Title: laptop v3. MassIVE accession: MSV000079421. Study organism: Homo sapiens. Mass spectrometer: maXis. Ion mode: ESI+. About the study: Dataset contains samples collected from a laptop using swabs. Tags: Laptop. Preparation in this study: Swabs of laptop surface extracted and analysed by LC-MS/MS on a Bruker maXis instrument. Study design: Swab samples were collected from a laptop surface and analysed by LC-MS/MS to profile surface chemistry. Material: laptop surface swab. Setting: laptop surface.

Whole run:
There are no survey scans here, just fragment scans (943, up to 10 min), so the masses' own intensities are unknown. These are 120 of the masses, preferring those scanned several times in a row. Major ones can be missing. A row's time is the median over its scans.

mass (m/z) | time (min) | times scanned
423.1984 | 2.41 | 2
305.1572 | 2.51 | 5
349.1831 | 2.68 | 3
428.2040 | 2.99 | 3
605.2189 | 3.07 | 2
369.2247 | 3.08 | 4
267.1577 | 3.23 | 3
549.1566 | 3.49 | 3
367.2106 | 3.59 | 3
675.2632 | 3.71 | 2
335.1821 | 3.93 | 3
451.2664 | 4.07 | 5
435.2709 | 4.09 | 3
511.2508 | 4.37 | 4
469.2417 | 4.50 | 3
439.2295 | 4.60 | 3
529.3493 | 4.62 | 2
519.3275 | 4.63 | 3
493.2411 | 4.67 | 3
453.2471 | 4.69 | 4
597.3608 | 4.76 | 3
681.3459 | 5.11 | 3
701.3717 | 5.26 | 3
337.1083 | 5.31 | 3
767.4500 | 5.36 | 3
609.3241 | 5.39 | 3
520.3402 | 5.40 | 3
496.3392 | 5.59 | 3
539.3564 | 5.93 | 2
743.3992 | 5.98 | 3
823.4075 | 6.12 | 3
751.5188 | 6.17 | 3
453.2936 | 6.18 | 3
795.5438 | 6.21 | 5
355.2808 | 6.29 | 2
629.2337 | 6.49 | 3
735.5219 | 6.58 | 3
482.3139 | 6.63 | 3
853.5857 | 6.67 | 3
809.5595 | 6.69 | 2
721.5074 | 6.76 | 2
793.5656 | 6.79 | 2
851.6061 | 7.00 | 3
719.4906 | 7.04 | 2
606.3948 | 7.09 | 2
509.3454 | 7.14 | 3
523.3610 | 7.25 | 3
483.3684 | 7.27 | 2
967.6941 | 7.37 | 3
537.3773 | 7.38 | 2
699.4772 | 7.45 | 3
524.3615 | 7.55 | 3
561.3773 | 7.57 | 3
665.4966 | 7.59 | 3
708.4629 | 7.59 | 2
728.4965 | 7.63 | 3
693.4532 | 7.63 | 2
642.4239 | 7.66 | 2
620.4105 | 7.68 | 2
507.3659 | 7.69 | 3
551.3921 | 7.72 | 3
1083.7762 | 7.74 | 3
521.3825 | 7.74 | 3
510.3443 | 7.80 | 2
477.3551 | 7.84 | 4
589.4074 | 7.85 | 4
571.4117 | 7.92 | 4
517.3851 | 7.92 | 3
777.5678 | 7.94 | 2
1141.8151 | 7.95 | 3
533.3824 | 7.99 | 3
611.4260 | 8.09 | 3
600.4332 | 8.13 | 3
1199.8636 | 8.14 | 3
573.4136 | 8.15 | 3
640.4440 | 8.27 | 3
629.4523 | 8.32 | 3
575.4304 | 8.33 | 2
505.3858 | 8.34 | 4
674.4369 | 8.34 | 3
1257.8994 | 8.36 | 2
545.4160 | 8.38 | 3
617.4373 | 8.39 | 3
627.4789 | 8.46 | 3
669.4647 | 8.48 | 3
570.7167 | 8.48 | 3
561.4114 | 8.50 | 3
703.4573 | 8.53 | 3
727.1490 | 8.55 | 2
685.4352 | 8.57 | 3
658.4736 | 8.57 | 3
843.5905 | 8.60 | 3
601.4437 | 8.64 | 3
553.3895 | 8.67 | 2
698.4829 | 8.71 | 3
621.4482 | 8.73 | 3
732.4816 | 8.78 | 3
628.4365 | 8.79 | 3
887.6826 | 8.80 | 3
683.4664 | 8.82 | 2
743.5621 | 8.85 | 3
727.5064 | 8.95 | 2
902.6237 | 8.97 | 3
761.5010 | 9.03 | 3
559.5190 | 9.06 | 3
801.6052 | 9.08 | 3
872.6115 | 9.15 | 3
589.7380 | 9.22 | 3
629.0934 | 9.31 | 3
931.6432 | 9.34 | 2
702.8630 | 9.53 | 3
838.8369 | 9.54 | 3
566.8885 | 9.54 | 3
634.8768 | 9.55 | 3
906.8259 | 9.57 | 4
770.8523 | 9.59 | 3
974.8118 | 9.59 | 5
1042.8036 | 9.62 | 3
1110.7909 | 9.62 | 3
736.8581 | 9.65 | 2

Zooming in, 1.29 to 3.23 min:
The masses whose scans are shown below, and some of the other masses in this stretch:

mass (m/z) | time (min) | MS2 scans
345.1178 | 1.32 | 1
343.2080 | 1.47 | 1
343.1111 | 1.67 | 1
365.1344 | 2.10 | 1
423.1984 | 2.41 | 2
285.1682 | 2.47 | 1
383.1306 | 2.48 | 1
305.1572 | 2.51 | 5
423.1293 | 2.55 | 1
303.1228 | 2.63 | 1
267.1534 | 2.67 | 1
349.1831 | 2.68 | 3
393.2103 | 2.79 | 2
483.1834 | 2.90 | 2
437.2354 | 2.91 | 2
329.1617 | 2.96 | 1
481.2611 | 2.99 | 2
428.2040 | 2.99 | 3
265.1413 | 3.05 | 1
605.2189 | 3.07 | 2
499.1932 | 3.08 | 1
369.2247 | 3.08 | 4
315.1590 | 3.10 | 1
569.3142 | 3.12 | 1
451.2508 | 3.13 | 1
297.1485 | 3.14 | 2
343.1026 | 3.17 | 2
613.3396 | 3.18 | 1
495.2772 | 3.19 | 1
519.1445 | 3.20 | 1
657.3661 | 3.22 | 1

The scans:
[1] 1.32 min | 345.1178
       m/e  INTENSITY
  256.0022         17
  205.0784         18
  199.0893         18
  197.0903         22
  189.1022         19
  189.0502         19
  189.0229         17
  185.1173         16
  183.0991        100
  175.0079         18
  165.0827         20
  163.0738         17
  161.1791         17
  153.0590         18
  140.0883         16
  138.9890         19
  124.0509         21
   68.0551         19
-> No annotation.

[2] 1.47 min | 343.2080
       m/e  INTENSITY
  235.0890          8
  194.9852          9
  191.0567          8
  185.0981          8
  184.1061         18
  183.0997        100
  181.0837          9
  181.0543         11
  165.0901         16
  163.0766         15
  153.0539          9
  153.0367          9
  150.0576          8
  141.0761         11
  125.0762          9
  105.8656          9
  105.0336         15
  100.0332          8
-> Ion formula probably C16H32NaO6+. This scan alone may not settle the call.
Peaks:
  105.0336 C7H5O+
  153.0539 C8H9O3+
  165.0901 C10H13O2+
  181.0837 C8H14NaO3+
  183.0997 C8H16NaO3+

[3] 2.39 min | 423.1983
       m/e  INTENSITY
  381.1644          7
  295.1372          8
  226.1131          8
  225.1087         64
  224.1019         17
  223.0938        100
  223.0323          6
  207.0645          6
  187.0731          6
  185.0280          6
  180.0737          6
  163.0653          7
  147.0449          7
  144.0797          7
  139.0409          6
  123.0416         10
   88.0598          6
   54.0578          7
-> Ion formula probably C20H32NaO8+. This scan alone may not settle the call.
Peaks:
  123.0416 C5H8NaO2+
  147.0449 C9H7O2+
  185.0280 C4H9O8+
  187.0731 C10H12NaO2+
  207.0645 C11H11O4+
  223.0938 C10H16NaO4+
  225.1087 C10H18NaO4+
  295.1372 C12H23O8+

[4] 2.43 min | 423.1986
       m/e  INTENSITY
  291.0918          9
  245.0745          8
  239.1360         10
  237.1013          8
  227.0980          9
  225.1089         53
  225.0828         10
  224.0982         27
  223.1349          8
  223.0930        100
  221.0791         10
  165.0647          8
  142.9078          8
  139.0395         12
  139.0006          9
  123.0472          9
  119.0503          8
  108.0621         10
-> Ion formula probably C20H32NaO8+. This scan alone may not settle the call.
Peaks:
  139.0006 C4H4NaO4+
  139.0395 C7H7O3+
  221.0791 C10H14NaO4+
  223.0930 C10H16NaO4+
  225.1089 C10H18NaO4+

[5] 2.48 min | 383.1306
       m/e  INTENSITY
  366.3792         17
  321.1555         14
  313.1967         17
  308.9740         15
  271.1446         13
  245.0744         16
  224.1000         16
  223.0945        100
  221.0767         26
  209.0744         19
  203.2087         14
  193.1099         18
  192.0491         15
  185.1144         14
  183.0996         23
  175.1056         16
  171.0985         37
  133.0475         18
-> Precursor loses C6H10O5 to 221.0767.

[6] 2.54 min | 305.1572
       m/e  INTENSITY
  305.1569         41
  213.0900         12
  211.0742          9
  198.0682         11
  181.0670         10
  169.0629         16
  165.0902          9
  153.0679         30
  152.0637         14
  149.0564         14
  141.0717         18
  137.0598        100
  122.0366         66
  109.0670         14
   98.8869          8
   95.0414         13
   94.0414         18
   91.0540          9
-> Fragments with one fitting formula: 91.0540 C7H7+.

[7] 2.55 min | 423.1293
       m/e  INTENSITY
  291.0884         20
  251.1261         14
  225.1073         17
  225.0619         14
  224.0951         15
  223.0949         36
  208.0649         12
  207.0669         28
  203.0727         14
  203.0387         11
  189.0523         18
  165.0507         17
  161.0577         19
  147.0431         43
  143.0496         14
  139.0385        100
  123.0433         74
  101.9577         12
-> Tentatively Oc1ccc(C2Oc3cc(OC4OCC(O)C(O)C4O)cc(O)c3CC2O)cc1O or a related isomer (C20H22O10, [M+H]+).

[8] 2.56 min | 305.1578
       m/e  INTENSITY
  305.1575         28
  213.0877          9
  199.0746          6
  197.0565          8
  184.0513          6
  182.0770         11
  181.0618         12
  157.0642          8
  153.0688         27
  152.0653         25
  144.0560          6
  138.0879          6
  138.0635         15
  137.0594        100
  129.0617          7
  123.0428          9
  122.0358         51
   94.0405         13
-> Formula candidates: C18H25O2S+ 0.11.

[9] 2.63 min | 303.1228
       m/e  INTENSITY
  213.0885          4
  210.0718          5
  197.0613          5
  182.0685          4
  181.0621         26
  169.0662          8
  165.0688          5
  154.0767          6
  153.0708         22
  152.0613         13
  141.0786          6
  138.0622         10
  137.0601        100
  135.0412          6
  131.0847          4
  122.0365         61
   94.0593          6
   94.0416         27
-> Ion C17H19O5+, likely [M+H]+ of C17H18O5; structure open.
Peaks:
  94.0416 C6H6O+•
  122.0365 C7H6O2+•
  131.0847 C10H11+
  137.0601 C8H9O2+
  152.0613 C12H8+•
  153.0708 C12H9+
  165.0688 C13H9+

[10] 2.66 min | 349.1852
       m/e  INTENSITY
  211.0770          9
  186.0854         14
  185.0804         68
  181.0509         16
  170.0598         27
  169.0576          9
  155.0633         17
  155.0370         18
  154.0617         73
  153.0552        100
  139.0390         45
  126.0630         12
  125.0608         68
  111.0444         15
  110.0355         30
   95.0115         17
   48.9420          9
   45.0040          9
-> Fragments with one fitting formula: 153.0552 C8H9O3+, 111.0444 C6H7O2+.

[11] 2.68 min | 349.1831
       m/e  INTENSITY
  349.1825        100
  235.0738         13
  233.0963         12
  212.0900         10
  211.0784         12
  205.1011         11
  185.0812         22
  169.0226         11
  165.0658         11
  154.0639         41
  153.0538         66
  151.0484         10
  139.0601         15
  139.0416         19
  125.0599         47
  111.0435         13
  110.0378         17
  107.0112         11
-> Fragments with one fitting formula: 125.0599 C7H9O2+.

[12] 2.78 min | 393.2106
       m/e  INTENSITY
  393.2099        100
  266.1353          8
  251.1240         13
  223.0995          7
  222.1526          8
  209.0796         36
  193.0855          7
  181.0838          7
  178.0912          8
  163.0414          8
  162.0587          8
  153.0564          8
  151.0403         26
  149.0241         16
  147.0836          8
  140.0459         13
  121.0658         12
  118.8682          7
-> Fragments with one fitting formula: 121.0658 C8H9O+.

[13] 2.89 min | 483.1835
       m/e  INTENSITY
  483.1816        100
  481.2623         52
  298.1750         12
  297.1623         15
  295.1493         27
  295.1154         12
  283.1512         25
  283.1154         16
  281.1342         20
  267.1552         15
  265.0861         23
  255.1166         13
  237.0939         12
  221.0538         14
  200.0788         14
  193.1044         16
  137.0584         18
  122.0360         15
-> No confident match or formula.

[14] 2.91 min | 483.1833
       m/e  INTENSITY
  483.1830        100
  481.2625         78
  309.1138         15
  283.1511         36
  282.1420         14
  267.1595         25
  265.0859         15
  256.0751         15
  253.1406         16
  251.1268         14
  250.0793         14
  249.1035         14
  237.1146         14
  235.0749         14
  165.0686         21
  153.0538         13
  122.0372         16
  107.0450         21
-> No annotation.

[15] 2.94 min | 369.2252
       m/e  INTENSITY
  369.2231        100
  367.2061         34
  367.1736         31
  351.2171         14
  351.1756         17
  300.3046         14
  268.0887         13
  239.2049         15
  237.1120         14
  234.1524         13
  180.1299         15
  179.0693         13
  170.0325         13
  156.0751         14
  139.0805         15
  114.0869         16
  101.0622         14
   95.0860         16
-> Ion formula probably C18H34NaO6+. This spectrum alone may not be enough to confirm it.

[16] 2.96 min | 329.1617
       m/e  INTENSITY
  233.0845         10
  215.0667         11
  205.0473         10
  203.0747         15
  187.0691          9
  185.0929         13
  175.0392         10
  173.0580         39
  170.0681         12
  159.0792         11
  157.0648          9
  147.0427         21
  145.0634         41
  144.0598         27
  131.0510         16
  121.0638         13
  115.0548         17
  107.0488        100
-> Ion formula probably C16H25O7+. This scan alone may not settle the call.

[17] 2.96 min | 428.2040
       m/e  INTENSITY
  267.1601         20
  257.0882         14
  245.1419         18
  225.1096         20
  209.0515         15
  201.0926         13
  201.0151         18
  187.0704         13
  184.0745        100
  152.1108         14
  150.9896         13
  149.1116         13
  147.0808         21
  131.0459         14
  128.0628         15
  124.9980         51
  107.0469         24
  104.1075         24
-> Fragments with one fitting formula: 104.1075 C5H14NO+. Commonly read as 104.1075 (choline), though other structures fit.

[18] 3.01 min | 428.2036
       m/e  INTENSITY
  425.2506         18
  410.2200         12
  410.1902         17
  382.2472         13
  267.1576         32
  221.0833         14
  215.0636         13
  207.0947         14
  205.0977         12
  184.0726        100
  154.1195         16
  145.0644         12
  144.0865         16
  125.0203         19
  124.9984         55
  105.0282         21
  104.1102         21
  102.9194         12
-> Formula candidates: C19H30N3O8+ 0.18.

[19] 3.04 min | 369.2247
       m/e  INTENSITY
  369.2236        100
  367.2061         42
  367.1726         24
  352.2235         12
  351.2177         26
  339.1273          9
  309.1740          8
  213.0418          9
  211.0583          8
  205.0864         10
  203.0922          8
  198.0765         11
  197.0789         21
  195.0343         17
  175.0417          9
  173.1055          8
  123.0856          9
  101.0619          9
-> Ion formula probably C18H34NaO6+.

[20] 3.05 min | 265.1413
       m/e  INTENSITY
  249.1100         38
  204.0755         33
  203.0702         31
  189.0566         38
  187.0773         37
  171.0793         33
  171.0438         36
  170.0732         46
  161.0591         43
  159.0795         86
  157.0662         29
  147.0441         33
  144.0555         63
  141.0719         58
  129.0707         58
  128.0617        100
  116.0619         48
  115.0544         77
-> Unassigned.

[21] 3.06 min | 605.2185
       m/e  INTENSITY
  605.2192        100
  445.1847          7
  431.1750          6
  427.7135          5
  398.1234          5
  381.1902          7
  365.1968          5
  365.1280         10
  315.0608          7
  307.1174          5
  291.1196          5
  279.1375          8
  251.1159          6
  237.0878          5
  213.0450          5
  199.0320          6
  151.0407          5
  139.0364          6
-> Tentatively Lyoniresinol 9'-glucoside, COc1cc(C2c3c(cc(OC)c(O)c3OC)CC(CO)C2COC2OC(CO)C(O)C(O)C2O)cc(OC)c1O or a related isomer (C28H38O13, [M+Na]+). This scan alone may not settle the call.
Peaks:
  139.0364 C5H8NaO3+
  237.0878 C14H14NaO2+
  279.1375 C19H19O2+
  291.1196 C14H20NaO5+
  307.1174 C16H19O6+
  365.1280 C11H25O13+
  365.1968 C20H29O6+
  431.1750 C16H31O13+
  605.2192 precursor

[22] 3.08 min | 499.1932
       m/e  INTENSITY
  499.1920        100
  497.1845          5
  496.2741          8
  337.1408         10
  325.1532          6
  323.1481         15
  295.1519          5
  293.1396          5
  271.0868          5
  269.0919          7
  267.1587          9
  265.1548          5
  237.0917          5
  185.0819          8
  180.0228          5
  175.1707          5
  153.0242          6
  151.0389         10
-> Ion formula probably C25H32NaO9+. This ion alone may not settle the call.
Peaks:
  151.0389 C8H7O3+
  185.0819 C9H13O4+
  237.0917 C16H13O2+
  265.1548 C17H22NaO+
  267.1587 C15H23O4+
  293.1396 C16H21O5+
  295.1519 C14H24NaO5+
  337.1408 C19H22NaO4+
  499.1920 precursor

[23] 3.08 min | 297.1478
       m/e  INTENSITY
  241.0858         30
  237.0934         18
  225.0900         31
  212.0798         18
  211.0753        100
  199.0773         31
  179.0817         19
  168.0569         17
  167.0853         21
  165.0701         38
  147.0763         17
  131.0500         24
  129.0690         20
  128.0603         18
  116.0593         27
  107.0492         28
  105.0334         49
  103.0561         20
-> Ion C19H21O3+, likely [M+H]+ of C19H20O3; structure open.

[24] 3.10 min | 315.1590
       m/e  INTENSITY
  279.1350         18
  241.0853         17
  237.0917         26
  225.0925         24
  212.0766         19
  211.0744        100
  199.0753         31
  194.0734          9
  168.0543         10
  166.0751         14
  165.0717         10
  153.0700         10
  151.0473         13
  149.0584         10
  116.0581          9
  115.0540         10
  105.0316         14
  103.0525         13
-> Ion C19H23O4+, likely [M+H]+ of C19H22O4; structure open. This scan alone may not settle the call.
Peaks:
  115.0540 C9H7+
  153.0700 C12H9+
  199.0753 C13H11O2+
  211.0744 C14H11O2+
  237.0917 C16H13O2+
  241.0853 C15H13O3+

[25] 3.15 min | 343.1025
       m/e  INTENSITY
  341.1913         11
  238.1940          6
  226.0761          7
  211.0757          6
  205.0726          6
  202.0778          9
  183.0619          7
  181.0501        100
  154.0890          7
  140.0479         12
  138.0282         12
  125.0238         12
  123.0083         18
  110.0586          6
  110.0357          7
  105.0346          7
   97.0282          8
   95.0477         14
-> Ion formula probably C15H19O9+.
Peaks:
  97.0282 C5H5O2+
  125.0238 C6H5O3+
  181.0501 C9H9O4+
  211.0757 C14H11O2+

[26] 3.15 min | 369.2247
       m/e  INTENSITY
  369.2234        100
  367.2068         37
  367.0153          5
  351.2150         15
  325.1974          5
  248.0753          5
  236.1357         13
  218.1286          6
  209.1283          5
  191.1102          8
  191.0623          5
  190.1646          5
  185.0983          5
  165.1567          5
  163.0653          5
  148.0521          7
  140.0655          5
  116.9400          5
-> Precursor loses H2O to 351.2150.

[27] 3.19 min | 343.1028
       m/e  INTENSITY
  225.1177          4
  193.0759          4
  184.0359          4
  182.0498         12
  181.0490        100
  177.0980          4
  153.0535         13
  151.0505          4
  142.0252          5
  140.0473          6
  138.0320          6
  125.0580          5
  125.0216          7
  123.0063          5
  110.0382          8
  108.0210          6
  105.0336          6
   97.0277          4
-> Ion formula probably C15H19O9+.
Peaks:
  97.0277 C5H5O2+
  105.0336 C7H5O+
  153.0535 C8H9O3+
  181.0490 C9H9O4+

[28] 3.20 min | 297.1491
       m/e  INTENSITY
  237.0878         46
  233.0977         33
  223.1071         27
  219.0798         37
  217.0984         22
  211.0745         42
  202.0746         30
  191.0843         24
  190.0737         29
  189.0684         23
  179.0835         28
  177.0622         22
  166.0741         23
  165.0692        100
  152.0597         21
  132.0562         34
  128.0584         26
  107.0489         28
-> Composition C19H21O3+; not identified further. Much of the strong signal is not assigned to this ion.

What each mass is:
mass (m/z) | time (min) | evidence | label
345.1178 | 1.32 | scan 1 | no label
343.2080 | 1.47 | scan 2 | tentatively C16H32NaO6+
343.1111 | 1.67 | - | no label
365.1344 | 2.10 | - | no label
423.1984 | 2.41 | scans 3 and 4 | tentatively C20H32NaO8+
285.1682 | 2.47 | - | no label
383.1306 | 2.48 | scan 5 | no label
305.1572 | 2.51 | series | likely an ethoxylated polymer, one of a series 44.026 Da apart in neutral mass
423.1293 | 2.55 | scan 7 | tentatively Oc1ccc(C2Oc3cc(OC4OCC(O)C(O)C4O)cc(O)c3CC2O)cc1O or an isomer, C20H22O10 [M+H]+
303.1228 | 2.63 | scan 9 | probably C17H18O5 [M+H]+
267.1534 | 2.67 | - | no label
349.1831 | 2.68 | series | likely an ethoxylated polymer, one of a series 44.026 Da apart in neutral mass
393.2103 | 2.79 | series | likely an ethoxylated polymer, one of a series 44.026 Da apart in neutral mass
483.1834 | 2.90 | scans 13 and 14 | no label
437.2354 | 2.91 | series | likely an ethoxylated polymer, one of a series 44.026 Da apart in neutral mass
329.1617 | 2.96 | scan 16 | tentatively C16H25O7+
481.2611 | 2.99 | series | likely an ethoxylated polymer, one of a series 44.026 Da apart in neutral mass
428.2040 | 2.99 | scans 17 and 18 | no label
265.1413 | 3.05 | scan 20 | no label
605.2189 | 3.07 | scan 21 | tentatively Lyoniresinol 9'-glucoside or an isomer, C28H38O13 [M+Na]+
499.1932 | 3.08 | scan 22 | tentatively C25H32NaO9+
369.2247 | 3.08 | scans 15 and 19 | tentatively C18H34NaO6+
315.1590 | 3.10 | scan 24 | probably C19H22O4 [M+H]+
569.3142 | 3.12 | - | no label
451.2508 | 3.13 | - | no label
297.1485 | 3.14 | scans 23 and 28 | probably C19H20O3 [M+H]+
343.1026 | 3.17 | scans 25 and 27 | tentatively C15H19O9+
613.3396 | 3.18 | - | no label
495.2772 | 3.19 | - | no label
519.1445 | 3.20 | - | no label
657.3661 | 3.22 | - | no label